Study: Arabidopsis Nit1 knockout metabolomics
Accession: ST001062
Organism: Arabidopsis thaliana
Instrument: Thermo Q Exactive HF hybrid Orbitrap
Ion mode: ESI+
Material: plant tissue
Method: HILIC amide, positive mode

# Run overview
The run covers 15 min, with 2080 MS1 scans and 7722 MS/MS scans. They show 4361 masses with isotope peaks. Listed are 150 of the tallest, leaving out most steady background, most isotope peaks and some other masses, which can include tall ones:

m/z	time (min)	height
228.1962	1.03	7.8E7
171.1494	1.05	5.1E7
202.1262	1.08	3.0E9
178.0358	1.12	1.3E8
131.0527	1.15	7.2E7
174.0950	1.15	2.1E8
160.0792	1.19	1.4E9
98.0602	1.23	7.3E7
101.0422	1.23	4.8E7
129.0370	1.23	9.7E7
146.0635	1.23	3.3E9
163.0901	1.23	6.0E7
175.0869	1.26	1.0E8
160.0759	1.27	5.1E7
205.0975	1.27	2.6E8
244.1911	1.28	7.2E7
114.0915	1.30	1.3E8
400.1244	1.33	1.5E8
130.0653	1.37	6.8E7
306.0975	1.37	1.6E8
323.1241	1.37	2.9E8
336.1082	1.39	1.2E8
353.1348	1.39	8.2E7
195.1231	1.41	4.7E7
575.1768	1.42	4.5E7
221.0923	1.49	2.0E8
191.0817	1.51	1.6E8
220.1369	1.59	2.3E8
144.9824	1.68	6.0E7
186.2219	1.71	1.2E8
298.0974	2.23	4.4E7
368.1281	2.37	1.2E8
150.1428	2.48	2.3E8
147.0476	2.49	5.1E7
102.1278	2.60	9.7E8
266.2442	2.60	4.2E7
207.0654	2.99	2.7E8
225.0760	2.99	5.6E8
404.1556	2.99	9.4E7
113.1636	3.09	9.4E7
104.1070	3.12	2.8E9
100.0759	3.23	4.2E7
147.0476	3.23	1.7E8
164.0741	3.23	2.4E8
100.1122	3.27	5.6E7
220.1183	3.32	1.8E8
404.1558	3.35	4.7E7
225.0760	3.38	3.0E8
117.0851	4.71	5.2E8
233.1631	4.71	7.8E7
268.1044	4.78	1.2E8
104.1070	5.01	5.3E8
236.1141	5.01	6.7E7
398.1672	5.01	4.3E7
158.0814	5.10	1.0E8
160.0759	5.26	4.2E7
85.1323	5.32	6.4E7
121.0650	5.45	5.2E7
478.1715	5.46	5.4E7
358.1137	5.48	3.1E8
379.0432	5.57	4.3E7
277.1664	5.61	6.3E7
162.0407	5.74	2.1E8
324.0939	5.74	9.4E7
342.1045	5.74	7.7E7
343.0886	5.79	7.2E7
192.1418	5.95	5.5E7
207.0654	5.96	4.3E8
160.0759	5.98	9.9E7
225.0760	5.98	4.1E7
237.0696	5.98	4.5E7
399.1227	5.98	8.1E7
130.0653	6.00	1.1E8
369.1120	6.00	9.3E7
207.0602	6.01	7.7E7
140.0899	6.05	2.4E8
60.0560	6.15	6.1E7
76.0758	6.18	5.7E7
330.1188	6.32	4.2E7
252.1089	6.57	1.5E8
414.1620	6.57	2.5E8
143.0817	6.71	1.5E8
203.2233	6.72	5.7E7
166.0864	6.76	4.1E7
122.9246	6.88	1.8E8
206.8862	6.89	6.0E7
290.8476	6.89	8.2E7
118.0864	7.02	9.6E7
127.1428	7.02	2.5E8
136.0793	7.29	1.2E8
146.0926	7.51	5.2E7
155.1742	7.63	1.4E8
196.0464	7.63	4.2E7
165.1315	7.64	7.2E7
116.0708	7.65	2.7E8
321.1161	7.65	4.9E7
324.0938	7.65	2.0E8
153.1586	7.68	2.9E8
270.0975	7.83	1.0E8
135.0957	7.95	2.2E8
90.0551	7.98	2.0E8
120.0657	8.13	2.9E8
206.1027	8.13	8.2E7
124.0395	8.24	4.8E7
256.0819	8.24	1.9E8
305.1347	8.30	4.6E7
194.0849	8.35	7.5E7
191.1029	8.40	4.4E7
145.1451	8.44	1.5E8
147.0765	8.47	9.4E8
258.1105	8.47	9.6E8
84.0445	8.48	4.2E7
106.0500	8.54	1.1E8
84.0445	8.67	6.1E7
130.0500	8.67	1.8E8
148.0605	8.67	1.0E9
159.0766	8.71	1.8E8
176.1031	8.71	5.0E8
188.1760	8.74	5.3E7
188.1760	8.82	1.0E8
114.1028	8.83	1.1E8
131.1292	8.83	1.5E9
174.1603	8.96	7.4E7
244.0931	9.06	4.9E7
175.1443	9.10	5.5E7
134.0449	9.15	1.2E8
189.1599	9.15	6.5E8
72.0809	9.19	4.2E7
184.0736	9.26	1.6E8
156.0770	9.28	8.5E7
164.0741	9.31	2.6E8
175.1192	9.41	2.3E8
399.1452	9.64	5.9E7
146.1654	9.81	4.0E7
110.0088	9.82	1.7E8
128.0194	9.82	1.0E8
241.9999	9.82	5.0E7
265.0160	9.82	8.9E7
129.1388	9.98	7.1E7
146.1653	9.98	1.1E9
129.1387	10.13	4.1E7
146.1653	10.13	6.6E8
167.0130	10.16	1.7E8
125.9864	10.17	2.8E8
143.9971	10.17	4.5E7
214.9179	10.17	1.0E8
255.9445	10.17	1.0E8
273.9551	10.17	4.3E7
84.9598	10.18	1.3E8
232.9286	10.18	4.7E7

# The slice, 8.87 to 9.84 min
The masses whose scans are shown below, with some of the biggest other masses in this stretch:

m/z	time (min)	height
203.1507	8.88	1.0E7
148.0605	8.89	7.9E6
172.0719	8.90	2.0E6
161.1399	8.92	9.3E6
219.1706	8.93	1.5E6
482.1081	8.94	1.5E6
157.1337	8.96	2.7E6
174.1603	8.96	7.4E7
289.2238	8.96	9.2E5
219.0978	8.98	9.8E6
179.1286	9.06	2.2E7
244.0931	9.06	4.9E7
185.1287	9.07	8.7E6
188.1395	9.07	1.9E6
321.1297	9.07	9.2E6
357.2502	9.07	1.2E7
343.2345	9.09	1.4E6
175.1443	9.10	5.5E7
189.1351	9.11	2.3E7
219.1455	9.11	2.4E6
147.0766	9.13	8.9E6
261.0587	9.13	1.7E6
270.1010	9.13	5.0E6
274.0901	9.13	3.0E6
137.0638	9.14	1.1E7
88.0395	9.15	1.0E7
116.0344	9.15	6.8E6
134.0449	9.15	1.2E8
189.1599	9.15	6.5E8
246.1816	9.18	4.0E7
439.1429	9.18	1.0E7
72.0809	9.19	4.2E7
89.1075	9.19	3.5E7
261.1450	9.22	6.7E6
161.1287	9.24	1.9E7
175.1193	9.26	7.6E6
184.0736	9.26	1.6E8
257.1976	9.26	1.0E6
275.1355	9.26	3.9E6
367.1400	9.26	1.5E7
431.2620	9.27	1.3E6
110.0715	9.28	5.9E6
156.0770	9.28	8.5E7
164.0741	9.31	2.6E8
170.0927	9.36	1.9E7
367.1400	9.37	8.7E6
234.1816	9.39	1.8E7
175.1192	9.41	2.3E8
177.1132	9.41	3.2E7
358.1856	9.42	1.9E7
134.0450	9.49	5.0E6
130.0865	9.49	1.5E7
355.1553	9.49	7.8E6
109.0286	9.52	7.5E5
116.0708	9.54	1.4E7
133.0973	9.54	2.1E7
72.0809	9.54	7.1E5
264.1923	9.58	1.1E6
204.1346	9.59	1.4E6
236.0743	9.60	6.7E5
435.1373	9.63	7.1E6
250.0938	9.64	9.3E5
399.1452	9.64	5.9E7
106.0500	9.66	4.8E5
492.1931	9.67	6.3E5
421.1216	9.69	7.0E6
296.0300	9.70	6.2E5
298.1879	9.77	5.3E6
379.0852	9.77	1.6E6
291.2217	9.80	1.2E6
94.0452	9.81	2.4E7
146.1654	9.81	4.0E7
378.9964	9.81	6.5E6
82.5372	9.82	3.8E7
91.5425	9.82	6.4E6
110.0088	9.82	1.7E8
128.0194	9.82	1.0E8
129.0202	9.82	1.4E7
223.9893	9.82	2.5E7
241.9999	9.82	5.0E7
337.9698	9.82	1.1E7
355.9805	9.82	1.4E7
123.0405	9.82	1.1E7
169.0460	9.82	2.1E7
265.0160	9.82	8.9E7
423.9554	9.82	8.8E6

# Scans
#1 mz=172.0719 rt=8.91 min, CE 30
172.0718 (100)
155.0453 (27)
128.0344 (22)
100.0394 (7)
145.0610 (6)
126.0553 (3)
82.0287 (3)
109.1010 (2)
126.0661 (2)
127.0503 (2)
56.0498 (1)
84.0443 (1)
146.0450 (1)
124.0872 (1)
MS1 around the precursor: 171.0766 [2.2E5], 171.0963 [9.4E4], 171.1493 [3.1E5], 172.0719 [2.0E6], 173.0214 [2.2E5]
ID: Composition C6H10N3O3+; not identified further.
Assigned peaks: 172.0718 C6H10N3O3+ (precursor); 155.0453 C6H7N2O3+ (loss of NH3); 145.0610 C5H9N2O3+ (loss of HCN); 128.0344 C5H6NO3+ (loss of CH4N2); 127.0503 C5H7N2O2+ (loss of CH3NO); 126.0661 C5H8N3O+ (loss of CH2O2); 100.0394 C4H6NO2+ (loss of C2H4N2O); 82.0287 C4H4NO+ (loss of C2H6N2O2); 56.0498 C3H6N+ (loss of C3H4N2O3)

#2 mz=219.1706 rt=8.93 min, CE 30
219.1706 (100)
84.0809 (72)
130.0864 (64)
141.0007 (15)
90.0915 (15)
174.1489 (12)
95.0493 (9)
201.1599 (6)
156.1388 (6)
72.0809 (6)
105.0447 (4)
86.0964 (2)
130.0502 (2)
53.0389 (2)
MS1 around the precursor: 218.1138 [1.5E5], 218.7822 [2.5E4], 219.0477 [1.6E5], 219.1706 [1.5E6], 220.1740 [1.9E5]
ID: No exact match. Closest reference: Lys-C8:0, CCCCCCCC(=O)NC(CCCCN)C(=O)O ([M+H]+ 273.2173), shifted by -54.0470 (-C4H6). Formula C10H22N2O3, [M+H]+. The link is tentative.
Assigned peaks: 219.1706 C10H23N2O3+ (precursor); 201.1599 C10H21N2O2+ (loss of H2O); 174.1489 C9H20NO2+ (loss of CH3NO); 156.1388 C9H18NO+ (loss of CH5NO2); 130.0864 C6H12NO2+ (loss of C4H11NO); 90.0915 C4H12NO+ (loss of C6H11NO2); 86.0964 C5H12N+ (loss of C5H11NO3); 84.0809 C5H10N+ (loss of C5H13NO3); 72.0809 C4H10N+ (loss of C6H13NO3)

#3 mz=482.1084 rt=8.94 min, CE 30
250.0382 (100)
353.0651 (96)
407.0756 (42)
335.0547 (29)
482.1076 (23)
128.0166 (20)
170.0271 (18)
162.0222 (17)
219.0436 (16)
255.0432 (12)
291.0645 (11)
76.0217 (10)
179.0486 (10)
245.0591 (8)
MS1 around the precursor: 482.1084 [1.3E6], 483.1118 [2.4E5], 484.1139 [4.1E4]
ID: Likely formula C16H23N3O12S ([M+H]+, ion C16H24N3O12S+). Likely class: Carboxylic acids and derivatives.
Assigned peaks: 482.1076 C16H24N3O12S+ (precursor); 407.0756 C14H19N2O10S+ (loss of C2H5NO2); 353.0651 C11H17N2O9S+ (loss of C5H7NO3); 335.0547 C11H15N2O8S+ (loss of C5H9NO4); 291.0645 C10H15N2O6S+ (loss of C6H9NO6); 255.0432 C10H11N2O4S+; 250.0382 C8H12NO6S+; 245.0591 C9H13N2O4S+; 170.0271 C7H8NO2S+; 162.0222 C5H8NO3S+; 128.0166 C5H6NOS+; 76.0217 C2H6NS+

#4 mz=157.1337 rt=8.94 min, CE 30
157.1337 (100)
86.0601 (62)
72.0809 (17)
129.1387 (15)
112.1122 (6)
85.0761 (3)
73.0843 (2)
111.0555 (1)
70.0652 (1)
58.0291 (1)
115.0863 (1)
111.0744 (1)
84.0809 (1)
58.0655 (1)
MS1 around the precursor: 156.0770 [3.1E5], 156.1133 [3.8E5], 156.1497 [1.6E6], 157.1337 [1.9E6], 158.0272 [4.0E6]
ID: Composition C8H17N2O+; not identified further.
Assigned peaks: 157.1337 C8H17N2O+ (precursor); 129.1387 C7H17N2+ (loss of CO); 112.1122 C7H14N+ (loss of CH3NO); 86.0601 C4H8NO+ (loss of C4H9N); 85.0761 C4H9N2+ (loss of C4H8O); 72.0809 C4H10N+ (loss of C4H7NO)

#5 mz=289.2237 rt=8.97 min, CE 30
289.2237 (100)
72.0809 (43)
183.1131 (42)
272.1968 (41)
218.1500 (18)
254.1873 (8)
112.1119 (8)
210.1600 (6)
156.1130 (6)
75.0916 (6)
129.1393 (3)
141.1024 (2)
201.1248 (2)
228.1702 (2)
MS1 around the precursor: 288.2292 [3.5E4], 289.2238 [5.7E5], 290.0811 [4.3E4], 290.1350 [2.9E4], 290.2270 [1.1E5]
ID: Likely formula C13H28N4O3 ([M+H]+, ion C13H29N4O3+). Likely class: Carboxylic acids and derivatives.
Assigned peaks: 289.2237 C13H29N4O3+ (precursor); 272.1968 C13H26N3O3+ (loss of NH3); 254.1873 C13H24N3O2+ (loss of H2O + NH3); 228.1702 C11H22N3O2+ (loss of C2H7NO); 218.1500 C9H20N3O3+ (loss of C4H9N); 210.1600 C11H20N3O+; 156.1130 C7H14N3O+ (loss of C6H15NO2); 141.1024 C7H13N2O+ (loss of C6H16N2O2); 129.1393 C7H17N2+ (loss of C6H12N2O3); 112.1119 C7H14N+ (loss of C6H15N3O3); 75.0916 C3H11N2+; 72.0809 C4H10N+

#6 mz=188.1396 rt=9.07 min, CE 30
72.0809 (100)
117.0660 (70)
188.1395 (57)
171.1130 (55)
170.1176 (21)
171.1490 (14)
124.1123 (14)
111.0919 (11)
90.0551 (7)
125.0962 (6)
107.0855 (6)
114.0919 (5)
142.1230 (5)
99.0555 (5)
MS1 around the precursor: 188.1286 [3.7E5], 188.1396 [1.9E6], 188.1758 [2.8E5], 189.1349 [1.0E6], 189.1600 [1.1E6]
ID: Likely formula C8H17N3O2 ([M+H]+, ion C8H18N3O2+). Likely class: Carboxylic acids and derivatives.
Assigned peaks: 188.1395 C8H18N3O2+ (precursor); 171.1130 C8H15N2O2+ (loss of NH3); 117.0660 C4H9N2O2+ (loss of C4H9N); 114.0919 C6H12NO+ (loss of C2H6N2O); 111.0919 C6H11N2+ (loss of C2H7NO2); 99.0555 C4H7N2O+ (loss of C4H11NO); 90.0551 C3H8NO2+ (loss of C5H10N2); 72.0809 C4H10N+ (loss of C4H8N2O2)

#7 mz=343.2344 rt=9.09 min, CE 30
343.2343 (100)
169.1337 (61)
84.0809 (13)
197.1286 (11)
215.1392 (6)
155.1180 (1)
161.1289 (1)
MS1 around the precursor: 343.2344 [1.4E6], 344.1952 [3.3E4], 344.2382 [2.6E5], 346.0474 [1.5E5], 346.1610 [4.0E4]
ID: Likely formula C16H30N4O4 ([M+H]+, ion C16H31N4O4+).
Assigned peaks: 343.2343 C16H31N4O4+ (precursor); 215.1392 C10H19N2O3+ (loss of C6H12N2O); 197.1286 C10H17N2O2+ (loss of C6H14N2O2); 169.1337 C9H17N2O+ (loss of C7H14N2O3); 84.0809 C5H10N+

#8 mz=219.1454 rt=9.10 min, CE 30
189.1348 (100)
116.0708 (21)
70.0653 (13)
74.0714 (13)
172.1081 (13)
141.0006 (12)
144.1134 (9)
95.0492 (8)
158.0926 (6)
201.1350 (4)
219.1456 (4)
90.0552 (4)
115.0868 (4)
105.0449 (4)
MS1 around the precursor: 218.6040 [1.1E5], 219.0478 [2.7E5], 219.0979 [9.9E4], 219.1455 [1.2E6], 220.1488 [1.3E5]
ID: Likely formula C8H18N4O3 ([M+H]+, ion C8H19N4O3+). Likely class: Carboxylic acids and derivatives.
Assigned peaks: 219.1456 C8H19N4O3+ (precursor); 201.1350 C8H17N4O2+ (loss of H2O); 189.1348 C7H17N4O2+ (loss of CH2O); 172.1081 C7H14N3O2+ (loss of CH5NO); 158.0926 C6H12N3O2+ (loss of C2H7NO); 144.1134 C6H14N3O+ (loss of C2H5NO2); 116.0708 C5H10NO2+ (loss of C3H9N3O); 95.0492 C6H7O+; 70.0653 C4H8N+ (loss of C4H11N3O3)

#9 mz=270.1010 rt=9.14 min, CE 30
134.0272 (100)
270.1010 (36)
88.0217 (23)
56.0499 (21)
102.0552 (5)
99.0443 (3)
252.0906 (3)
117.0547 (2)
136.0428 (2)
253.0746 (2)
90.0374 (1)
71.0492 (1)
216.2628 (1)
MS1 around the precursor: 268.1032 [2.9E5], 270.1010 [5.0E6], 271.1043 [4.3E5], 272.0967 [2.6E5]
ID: Likely formula C9H19NO6S ([M+H]+, ion C9H20NO6S+). Likely class: Carboxylic acids and derivatives.
Assigned peaks: 270.1010 C9H20NO6S+ (precursor); 134.0272 C4H8NO2S+ (loss of C5H12O4); 102.0552 C4H8NO2+ (loss of C5H12O4S); 88.0217 C3H6NS+ (loss of C6H14O6); 56.0499 C3H6N+
Ranked candidates for C9H19NO6S [M+H]+: NC(CCSCC(O)C(O)C(O)CO)C(=O)O (in silico) 0.18; something else 0.82

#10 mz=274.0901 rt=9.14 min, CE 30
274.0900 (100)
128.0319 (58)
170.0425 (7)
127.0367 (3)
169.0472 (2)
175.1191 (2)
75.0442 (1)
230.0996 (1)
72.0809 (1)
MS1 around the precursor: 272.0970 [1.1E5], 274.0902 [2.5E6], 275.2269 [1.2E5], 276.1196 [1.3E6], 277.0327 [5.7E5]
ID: Likely formula C9H17NO7 ([M+Na]+, ion C9H17NNaO7+).
Assigned peaks: 274.0900 C9H17NNaO7+ (precursor); 170.0425 C5H9NNaO4+ (loss of C4H8O3); 169.0472 C6H10NaO4+ (loss of C3H7NO3); 128.0319 C3H7NNaO3+ (loss of C6H10O4); 127.0367 C4H8NaO3+ (loss of C5H9NO4)
Ranked candidates for C9H17NO7 [M+Na]+: CC1OC(OCC(N)C(=O)O)C(O)C(O)C1O 0.28; CC1OC(NC(CO)C(=O)O)C(O)C(O)C1O 0.11; something else 0.61

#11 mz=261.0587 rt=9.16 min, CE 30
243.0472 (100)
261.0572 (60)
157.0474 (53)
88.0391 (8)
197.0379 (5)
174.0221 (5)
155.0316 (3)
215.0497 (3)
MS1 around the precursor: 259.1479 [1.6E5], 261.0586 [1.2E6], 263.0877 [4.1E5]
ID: Likely formula C8H14O8 ([M+Na]+, ion C8H14NaO8+).
Assigned peaks: 261.0572 C8H14NaO8+ (precursor); 243.0472 C8H12NaO7+ (loss of H2O); 157.0474 C5H10NaO4+ (loss of C3H4O4)
Ranked candidates for C8H14O8 [M+Na]+: 3-Deoxy-manno-oct-2-ulosonic acid, O=C(O)C1(O)CC(O)C(O)C(C(O)CO)O1 0.29; O=C(O)C1(O)CC(O)C(C(O)C(O)CO)O1 0.04; CC(O)C(O)C(O)C(O)C(O)C(=O)C(=O)O (in silico) 0.03; something else 0.64

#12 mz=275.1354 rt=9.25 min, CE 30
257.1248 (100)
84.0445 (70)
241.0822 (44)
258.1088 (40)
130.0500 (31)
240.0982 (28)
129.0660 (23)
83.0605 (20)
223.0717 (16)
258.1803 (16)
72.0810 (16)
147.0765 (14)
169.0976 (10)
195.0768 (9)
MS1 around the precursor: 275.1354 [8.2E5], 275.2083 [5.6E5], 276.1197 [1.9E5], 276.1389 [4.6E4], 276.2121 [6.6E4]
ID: Likely formula C10H18N4O5 ([M+H]+, ion C10H19N4O5+). Likely class: Carboxylic acids and derivatives.
Assigned peaks: 258.1088 C10H16N3O5+ (loss of NH3); 257.1248 C10H17N4O4+ (loss of H2O); 240.0982 C10H14N3O4+ (loss of H2O + NH3); 195.0768 C9H11N2O3+; 169.0976 C8H13N2O2+ (loss of C2H6N2O3); 147.0765 C5H11N2O3+ (loss of C5H8N2O2); 130.0500 C5H8NO3+ (loss of C5H11N3O2); 129.0660 C5H9N2O2+ (loss of C5H10N2O3); 84.0445 C4H6NO+ (loss of C6H13N3O4); 83.0605 C4H7N2+ (loss of C6H12N2O5); 72.0810 C4H10N+
Ranked candidates for C10H18N4O5 [M+H]+: H-Gln-Gln-OH, NC(=O)CCC(N)C(=O)NC(CCC(N)=O)C(=O)O 0.42; something else 0.58

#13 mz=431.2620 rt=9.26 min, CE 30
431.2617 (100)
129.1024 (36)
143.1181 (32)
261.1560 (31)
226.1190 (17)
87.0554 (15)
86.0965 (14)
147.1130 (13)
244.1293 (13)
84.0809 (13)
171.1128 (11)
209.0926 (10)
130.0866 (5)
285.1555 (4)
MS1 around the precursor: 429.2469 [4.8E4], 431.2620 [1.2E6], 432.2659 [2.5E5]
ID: Likely formula C18H34N6O6 ([M+H]+, ion C18H35N6O6+). Likely class: Polypeptides.
Assigned peaks: 431.2617 C18H35N6O6+ (precursor); 285.1555 C12H21N4O4+ (loss of C6H14N2O2); 261.1560 C10H21N4O4+ (loss of C8H14N2O2); 244.1293 C10H18N3O4+ (loss of C8H17N3O2); 226.1190 C10H16N3O3+; 209.0926 C10H13N2O3+; 171.1128 C8H15N2O2+; 147.1130 C6H15N2O2+; 143.1181 C7H15N2O+; 130.0866 C6H12NO2+; 129.1024 C6H13N2O+; 87.0554 C3H7N2O+; 86.0965 C5H12N+; 84.0809 C5H10N+

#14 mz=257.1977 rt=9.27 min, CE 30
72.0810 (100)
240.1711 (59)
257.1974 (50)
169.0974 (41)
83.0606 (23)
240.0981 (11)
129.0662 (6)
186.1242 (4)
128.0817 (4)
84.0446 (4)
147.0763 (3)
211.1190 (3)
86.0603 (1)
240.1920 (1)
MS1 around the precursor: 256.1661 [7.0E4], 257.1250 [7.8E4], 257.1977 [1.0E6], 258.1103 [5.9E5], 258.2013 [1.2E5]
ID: Likely formula C12H24N4O2 ([M+H]+, ion C12H25N4O2+). Likely class: Carboxylic acids and derivatives.
Assigned peaks: 257.1974 C12H25N4O2+ (precursor); 240.1711 C12H22N3O2+ (loss of NH3); 186.1242 C8H16N3O2+ (loss of C4H9N); 169.0974 C8H13N2O2+ (loss of C4H12N2); 129.0662 C5H9N2O2+ (loss of C7H16N2); 83.0606 C4H7N2+ (loss of C8H18N2O2); 72.0810 C4H10N+ (loss of C8H15N3O2)
Ranked candidates for C12H24N4O2 [M+H]+: NCCCCNCCCNC(=O)C1CCC(=O)N1 (in silico) 0.16; something else 0.84

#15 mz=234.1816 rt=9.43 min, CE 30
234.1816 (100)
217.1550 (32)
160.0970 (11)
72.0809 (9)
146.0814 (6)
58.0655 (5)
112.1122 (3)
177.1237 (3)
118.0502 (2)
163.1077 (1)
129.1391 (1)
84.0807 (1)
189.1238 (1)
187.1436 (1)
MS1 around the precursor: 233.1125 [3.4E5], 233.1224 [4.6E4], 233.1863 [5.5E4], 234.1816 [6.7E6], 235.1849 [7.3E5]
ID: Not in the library, but it fragments like N8-Acetylspermidine (CC(O)=NCCCCNCCCN) offset by +46.0055 = +CH2O2. So [M+H]+ of C10H23N3O3.
Assigned peaks: 234.1816 C10H24N3O3+ (precursor); 217.1550 C10H21N2O3+ (loss of NH3); 189.1238 C8H17N2O3+ (loss of C2H7N); 177.1237 C7H17N2O3+ (loss of C3H7N); 160.0970 C7H14NO3+ (loss of C3H10N2); 146.0814 C6H12NO3+ (loss of C4H12N2); 129.1391 C7H17N2+ (loss of C3H7NO3); 118.0502 C4H8NO3+ (loss of C6H16N2); 112.1122 C7H14N+ (loss of C3H10N2O3); 84.0807 C5H10N+ (loss of C5H14N2O3); 72.0809 C4H10N+ (loss of C6H14N2O3); 58.0655 C3H8N+ (loss of C7H16N2O3)

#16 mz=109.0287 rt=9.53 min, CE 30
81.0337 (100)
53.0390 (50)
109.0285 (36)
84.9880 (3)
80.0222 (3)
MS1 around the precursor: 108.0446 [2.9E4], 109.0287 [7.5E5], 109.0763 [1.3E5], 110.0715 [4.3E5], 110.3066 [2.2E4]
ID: Likely formula C6H4O2 ([M+H]+, ion C6H5O2+).
Assigned peaks: 109.0285 C6H5O2+ (precursor); 81.0337 C5H5O+ (loss of CO); 53.0390 C4H5+ (loss of C2O2)
Ranked candidates for C6H4O2 [M+H]+: 1,4-benzoquinone, O=C1C=CC(=O)C=C1 0.34; something else 0.66

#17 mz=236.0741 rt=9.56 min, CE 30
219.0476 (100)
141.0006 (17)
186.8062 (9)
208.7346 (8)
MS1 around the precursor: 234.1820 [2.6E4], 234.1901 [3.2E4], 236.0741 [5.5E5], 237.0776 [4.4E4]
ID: Composition C12H14NO2S+; not identified further.
Assigned peaks: 219.0476 C12H11O2S+ (loss of NH3); 141.0006 C6H5O2S+ (loss of C6H9N)

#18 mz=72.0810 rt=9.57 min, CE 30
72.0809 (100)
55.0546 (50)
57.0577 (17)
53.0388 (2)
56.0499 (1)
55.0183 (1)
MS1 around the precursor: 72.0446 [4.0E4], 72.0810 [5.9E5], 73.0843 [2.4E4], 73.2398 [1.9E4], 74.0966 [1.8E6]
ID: Composition C4H10N+; not identified further. Possibly formed in the source.
Assigned peaks: 72.0809 C4H10N+ (precursor); 55.0546 C4H7+ (loss of NH3)

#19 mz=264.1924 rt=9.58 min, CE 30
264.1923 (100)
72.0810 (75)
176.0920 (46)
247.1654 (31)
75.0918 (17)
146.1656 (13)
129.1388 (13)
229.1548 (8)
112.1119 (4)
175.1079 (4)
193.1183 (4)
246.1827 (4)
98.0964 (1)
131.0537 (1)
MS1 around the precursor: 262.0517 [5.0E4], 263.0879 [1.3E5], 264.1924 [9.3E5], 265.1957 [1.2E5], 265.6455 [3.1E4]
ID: Level 3: related to the [M+H]+ ion of 3-hydroxybutyroyl spermidine, CC(O)CC(=O)NCCCCNCCCN, with +O2 (+31.9898 Da). Formula C11H25N3O4, [M+H]+. The scaffold is a hypothesis.
Assigned peaks: 264.1923 C11H26N3O4+ (precursor); 247.1654 C11H23N2O4+ (loss of NH3); 229.1548 C11H21N2O3+ (loss of H2O + NH3); 193.1183 C7H17N2O4+ (loss of C4H9N); 176.0920 C7H14NO4+ (loss of C4H12N2); 129.1388 C7H17N2+ (loss of C4H9NO4); 112.1119 C7H14N+ (loss of C4H12N2O4); 72.0810 C4H10N+ (loss of C7H16N2O4)

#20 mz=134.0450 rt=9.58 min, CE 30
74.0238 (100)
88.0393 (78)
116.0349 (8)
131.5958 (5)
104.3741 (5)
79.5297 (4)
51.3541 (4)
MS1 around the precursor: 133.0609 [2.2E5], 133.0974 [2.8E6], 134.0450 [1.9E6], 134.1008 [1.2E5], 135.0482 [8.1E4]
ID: Aspartic acid, NC(CC(=O)O)C(=O)O; C4H7NO4, [M+H]+. No standard was run. Likely class: Carboxylic acids and derivatives.
Assigned peaks: 116.0349 C4H6NO3+ (loss of H2O); 88.0393 C3H6NO2+ (loss of CH2O2); 74.0238 C2H4NO2+ (loss of C2H4O2)
Ranked candidates for C4H7NO4 [M+H]+: Aspartic acid, NC(CC(=O)O)C(=O)O 0.97; something else 0.03

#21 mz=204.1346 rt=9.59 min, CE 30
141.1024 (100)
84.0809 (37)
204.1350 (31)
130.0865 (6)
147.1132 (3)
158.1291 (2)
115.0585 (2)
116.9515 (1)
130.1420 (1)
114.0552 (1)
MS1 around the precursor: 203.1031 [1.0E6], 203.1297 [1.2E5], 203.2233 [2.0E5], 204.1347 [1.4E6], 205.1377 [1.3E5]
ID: Tentatively N(6)-glycyl-lysine, NCC(=O)NCCCCC(N)C(=O)O (C8H17N3O3, [M+H]+). Likely class: Carboxylic acids and derivatives.
Assigned peaks: 204.1350 C8H18N3O3+ (precursor); 141.1024 C7H13N2O+ (loss of CH5NO2); 130.0865 C6H12NO2+ (loss of C2H6N2O); 84.0809 C5H10N+ (loss of C3H8N2O3)
Ranked candidates for C8H17N3O3 [M+H]+: N(6)-glycyl-lysine, NCC(=O)NCCCCC(N)C(=O)O 0.51; something else 0.49

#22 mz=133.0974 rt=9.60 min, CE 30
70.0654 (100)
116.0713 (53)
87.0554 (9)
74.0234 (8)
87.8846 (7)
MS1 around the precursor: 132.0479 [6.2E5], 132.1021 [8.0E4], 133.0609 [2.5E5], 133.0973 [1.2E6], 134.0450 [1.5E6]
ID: Likely Ornithine, NCCCC(N)C(=O)O (C5H12N2O2, [M+H]+). Likely class: Carboxylic acids and derivatives.
Assigned peaks: 116.0713 C5H10NO2+ (loss of NH3); 87.0554 C3H7N2O+ (loss of C2H6O); 74.0234 C2H4NO2+ (loss of C3H9N); 70.0654 C4H8N+ (loss of CH5NO2)
Ranked candidates for C5H12N2O2 [M+H]+: Ornithine, NCCCC(N)C(=O)O 0.82; something else 0.18

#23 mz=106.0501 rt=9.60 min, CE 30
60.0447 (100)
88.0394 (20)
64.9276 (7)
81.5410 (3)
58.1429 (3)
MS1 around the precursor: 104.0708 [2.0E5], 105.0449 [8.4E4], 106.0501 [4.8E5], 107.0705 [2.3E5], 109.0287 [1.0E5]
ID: Tentatively SERINE, NC(CO)C(=O)O (C3H7NO3, [M+H]+). Likely class: Carboxylic acids and derivatives.
Assigned peaks: 88.0394 C3H6NO2+ (loss of H2O); 60.0447 C2H6NO+ (loss of CH2O2)
Ranked candidates for C3H7NO3 [M+H]+: SERINE, NC(CO)C(=O)O 0.62; something else 0.38

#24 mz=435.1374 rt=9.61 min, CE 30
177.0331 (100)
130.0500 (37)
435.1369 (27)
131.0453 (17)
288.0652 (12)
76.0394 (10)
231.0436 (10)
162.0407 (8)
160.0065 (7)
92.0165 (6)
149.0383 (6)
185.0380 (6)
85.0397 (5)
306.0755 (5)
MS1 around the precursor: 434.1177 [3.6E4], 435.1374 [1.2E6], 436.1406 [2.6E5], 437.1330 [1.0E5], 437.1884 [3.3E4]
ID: Tentative formulas, best first: C16H27N4O6S2+ 0.64. Top candidate: [M+H]+ of C16H26N4O6S2. If C16H27N4O6S2+: assigned product ions: 306.0755 C10H16N3O6S+, 288.0652 C10H14N3O5S+, 160.0065 C5H6NO3S+, 131.0453 C4H7N2O3+, 130.0500 C5H8NO3+, 92.0165 C2H6NOS+, 85.0397 C3H5N2O+, 76.0394 C2H6NO2+.

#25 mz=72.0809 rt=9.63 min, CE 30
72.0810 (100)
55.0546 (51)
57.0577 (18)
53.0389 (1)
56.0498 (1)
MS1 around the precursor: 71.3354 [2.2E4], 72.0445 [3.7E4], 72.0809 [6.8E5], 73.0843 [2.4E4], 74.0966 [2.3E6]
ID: Composition C4H10N+; not identified further. Possibly formed in the source.
Assigned peaks: 72.0810 C4H10N+ (precursor); 55.0546 C4H7+ (loss of NH3)

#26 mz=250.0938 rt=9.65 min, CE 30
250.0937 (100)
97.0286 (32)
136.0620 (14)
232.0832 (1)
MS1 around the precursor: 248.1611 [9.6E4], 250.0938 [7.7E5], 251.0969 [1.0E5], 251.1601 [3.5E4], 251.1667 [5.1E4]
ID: Composition C10H12N5O3+; not identified further. Possibly formed in the source.
Assigned peaks: 250.0937 C10H12N5O3+ (precursor); 136.0620 C5H6N5+ (loss of C5H6O3); 97.0286 C5H5O2+ (loss of C5H7N5O)

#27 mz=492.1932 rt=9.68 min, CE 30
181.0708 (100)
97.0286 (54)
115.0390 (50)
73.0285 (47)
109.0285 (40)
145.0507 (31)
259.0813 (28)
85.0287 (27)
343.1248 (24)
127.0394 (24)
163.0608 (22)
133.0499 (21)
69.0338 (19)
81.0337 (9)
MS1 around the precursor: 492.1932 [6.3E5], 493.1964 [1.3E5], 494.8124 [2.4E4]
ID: Likely formula C17H30O15 ([M+NH4]+, ion C17H34NO15+).
Assigned peaks: 343.1248 C12H23O11+ (loss of C5H11NO4); 259.0813 C11H15O7+; 181.0708 C6H13O6+; 163.0608 C6H11O5+; 145.0507 C6H9O4+; 133.0499 C5H9O4+; 127.0394 C6H7O3+; 115.0390 C5H7O3+; 109.0285 C6H5O2+; 97.0286 C5H5O2+; 85.0287 C4H5O2+; 81.0337 C5H5O+; 73.0285 C3H5O2+; 69.0338 C4H5O+

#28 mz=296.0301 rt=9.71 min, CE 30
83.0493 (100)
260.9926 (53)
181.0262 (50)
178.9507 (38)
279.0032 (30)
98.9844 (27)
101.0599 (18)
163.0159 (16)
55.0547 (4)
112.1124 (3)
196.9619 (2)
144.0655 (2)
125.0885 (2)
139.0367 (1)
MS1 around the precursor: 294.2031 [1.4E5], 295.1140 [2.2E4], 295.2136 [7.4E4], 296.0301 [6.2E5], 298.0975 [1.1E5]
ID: Likely formula C5H12O9P2 ([M+NH4]+, ion C5H16NO9P2+).
Assigned peaks: 279.0032 C5H13O9P2+ (loss of NH3); 260.9926 C5H11O8P2+ (loss of H2O + NH3); 178.9507 H5O7P2+ (loss of C5H11NO2); 101.0599 C5H9O2+; 98.9844 H4O4P+ (loss of C5H12NO5P); 83.0493 C5H7O+
Ranked candidates for C5H12O9P2 [M+NH4]+: 3-Methyl-1,2,3,4-tetrahydroxybutane-1,3-cyclic bisphosphate, CC1(CO)OP(=O)(O)OP(=O)(O)OCC1O 0.42; O=P(O)(O)OP(=O)(O)OCC1OCCC1O 0.23; something else 0.35

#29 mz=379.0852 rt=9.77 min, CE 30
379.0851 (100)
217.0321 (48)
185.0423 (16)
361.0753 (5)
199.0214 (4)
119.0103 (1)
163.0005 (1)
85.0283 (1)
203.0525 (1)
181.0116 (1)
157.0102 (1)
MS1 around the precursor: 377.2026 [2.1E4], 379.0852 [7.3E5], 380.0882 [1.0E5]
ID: Likely formula C12H20O12 ([M+Na]+, ion C12H20NaO12+).
Assigned peaks: 379.0851 C12H20NaO12+ (precursor); 361.0753 C12H18NaO11+ (loss of H2O); 217.0321 C6H10NaO7+ (loss of C6H10O5); 199.0214 C6H8NaO6+ (loss of C6H12O6); 185.0423 C6H10NaO5+ (loss of C6H10O7)

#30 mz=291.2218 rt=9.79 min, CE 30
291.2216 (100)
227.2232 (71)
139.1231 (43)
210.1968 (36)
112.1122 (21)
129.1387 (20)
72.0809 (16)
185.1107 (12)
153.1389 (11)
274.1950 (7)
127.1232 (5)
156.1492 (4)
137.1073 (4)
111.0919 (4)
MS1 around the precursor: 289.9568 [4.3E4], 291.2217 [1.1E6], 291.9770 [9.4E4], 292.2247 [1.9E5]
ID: Tentative formulas, best first: C13H31N4OS+ 0.20. By mass alone: 129.1387 C7H17N2+, 127.1232 C7H15N2+, 112.1122 C7H14N+, 72.0809 C4H10N+.

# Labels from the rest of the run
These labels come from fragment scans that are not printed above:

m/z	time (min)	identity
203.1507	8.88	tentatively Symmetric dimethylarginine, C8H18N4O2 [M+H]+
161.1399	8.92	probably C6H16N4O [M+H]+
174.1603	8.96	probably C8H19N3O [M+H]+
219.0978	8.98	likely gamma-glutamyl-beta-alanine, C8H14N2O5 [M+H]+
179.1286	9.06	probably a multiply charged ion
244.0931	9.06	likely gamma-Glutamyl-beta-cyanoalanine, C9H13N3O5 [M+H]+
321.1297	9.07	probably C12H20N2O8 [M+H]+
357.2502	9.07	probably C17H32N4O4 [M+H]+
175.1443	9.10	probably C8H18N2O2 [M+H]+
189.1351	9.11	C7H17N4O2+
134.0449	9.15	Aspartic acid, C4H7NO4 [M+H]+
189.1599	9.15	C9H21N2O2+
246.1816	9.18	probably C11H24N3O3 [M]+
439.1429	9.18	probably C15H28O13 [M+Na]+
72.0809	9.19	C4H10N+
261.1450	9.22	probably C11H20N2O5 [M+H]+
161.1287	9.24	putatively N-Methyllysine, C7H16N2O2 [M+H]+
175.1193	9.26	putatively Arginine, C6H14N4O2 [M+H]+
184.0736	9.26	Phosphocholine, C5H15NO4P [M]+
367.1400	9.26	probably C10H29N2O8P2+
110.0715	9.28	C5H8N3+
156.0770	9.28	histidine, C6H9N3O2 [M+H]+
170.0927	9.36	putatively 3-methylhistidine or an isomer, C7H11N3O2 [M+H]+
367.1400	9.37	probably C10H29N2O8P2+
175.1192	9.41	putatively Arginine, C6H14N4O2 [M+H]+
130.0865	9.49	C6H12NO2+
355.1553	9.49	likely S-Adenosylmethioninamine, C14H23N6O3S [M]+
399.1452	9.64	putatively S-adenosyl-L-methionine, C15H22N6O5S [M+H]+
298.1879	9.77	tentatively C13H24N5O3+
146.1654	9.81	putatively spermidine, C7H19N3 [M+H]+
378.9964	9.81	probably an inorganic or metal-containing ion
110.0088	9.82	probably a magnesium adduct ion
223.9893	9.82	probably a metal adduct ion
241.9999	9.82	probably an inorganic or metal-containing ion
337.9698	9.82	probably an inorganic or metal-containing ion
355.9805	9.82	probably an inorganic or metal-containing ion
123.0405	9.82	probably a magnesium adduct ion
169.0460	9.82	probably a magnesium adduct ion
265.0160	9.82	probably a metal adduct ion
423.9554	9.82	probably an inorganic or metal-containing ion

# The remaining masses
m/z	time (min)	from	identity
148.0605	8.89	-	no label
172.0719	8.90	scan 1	C6H10N3O3+
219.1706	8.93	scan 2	probably C10H22N2O3 [M+H]+
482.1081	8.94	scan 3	probably C16H23N3O12S [M+H]+
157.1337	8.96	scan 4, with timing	probably [M+H-NH3]+ of the molecule that gives 174.1603 (C8H19N3O)
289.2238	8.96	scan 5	probably C13H28N4O3 [M+H]+
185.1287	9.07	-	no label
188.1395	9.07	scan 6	probably C8H17N3O2 [M+H]+
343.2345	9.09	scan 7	probably C16H30N4O4 [M+H]+
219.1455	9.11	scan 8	probably C8H18N4O3 [M+H]+
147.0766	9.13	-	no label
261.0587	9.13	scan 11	probably C8H14O8 [M+Na]+
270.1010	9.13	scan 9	probably C9H19NO6S [M+H]+
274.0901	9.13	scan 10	probably C9H17NO7 [M+Na]+
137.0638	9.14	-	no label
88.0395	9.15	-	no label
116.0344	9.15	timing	probably [M+H-H2O]+ of the molecule that gives 134.0449 (Aspartic acid)
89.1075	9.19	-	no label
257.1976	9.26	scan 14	probably C12H24N4O2 [M+H]+
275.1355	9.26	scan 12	probably C10H18N4O5 [M+H]+
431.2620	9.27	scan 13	probably C18H34N6O6 [M+H]+
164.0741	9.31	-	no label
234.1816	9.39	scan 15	probably C10H23N3O3 [M+H]+
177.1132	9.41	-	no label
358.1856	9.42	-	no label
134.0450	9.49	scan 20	Aspartic acid, C4H7NO4 [M+H]+
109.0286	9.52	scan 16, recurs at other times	probably C6H4O2 [M+H]+ (perhaps background, or a peak's tail)
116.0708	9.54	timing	probably [M+H-NH3]+ of the molecule that gives 133.0973 (likely Ornithine)
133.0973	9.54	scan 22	likely Ornithine, C5H12N2O2 [M+H]+
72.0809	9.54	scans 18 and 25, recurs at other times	C4H10N+ (perhaps background, or a peak's tail)
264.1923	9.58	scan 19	probably C11H25N3O4 [M+H]+
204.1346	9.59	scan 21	tentatively N(6)-glycyl-lysine, C8H17N3O3 [M+H]+
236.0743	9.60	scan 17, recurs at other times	C12H14NO2S+ (perhaps background, or a peak's tail)
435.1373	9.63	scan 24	no label
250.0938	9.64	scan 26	C10H12N5O3+
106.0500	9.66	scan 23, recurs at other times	tentatively SERINE, C3H7NO3 [M+H]+ (perhaps background, or a peak's tail)
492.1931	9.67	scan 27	probably C17H30O15 [M+NH4]+
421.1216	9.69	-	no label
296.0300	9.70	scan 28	probably C5H12O9P2 [M+NH4]+
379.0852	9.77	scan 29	probably C12H20O12 [M+Na]+
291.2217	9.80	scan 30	no label
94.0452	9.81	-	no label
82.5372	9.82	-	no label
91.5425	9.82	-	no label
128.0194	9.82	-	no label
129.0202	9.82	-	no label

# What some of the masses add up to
- At 8.96 min, 2 masses probably come from one molecule, C8H19N3O: 174.1603 [M+H]+ and 157.1337 [M+H-NH3]+.
- At 9.15 min, 2 masses probably come from one molecule, Aspartic acid (C4H7NO4): 134.0449 [M+H]+ and 116.0344 [M+H-H2O]+.
- At 9.54 min, 2 masses probably come from one molecule, likely Ornithine (C5H12N2O2): 133.0973 [M+H]+ and 116.0708 [M+H-NH3]+.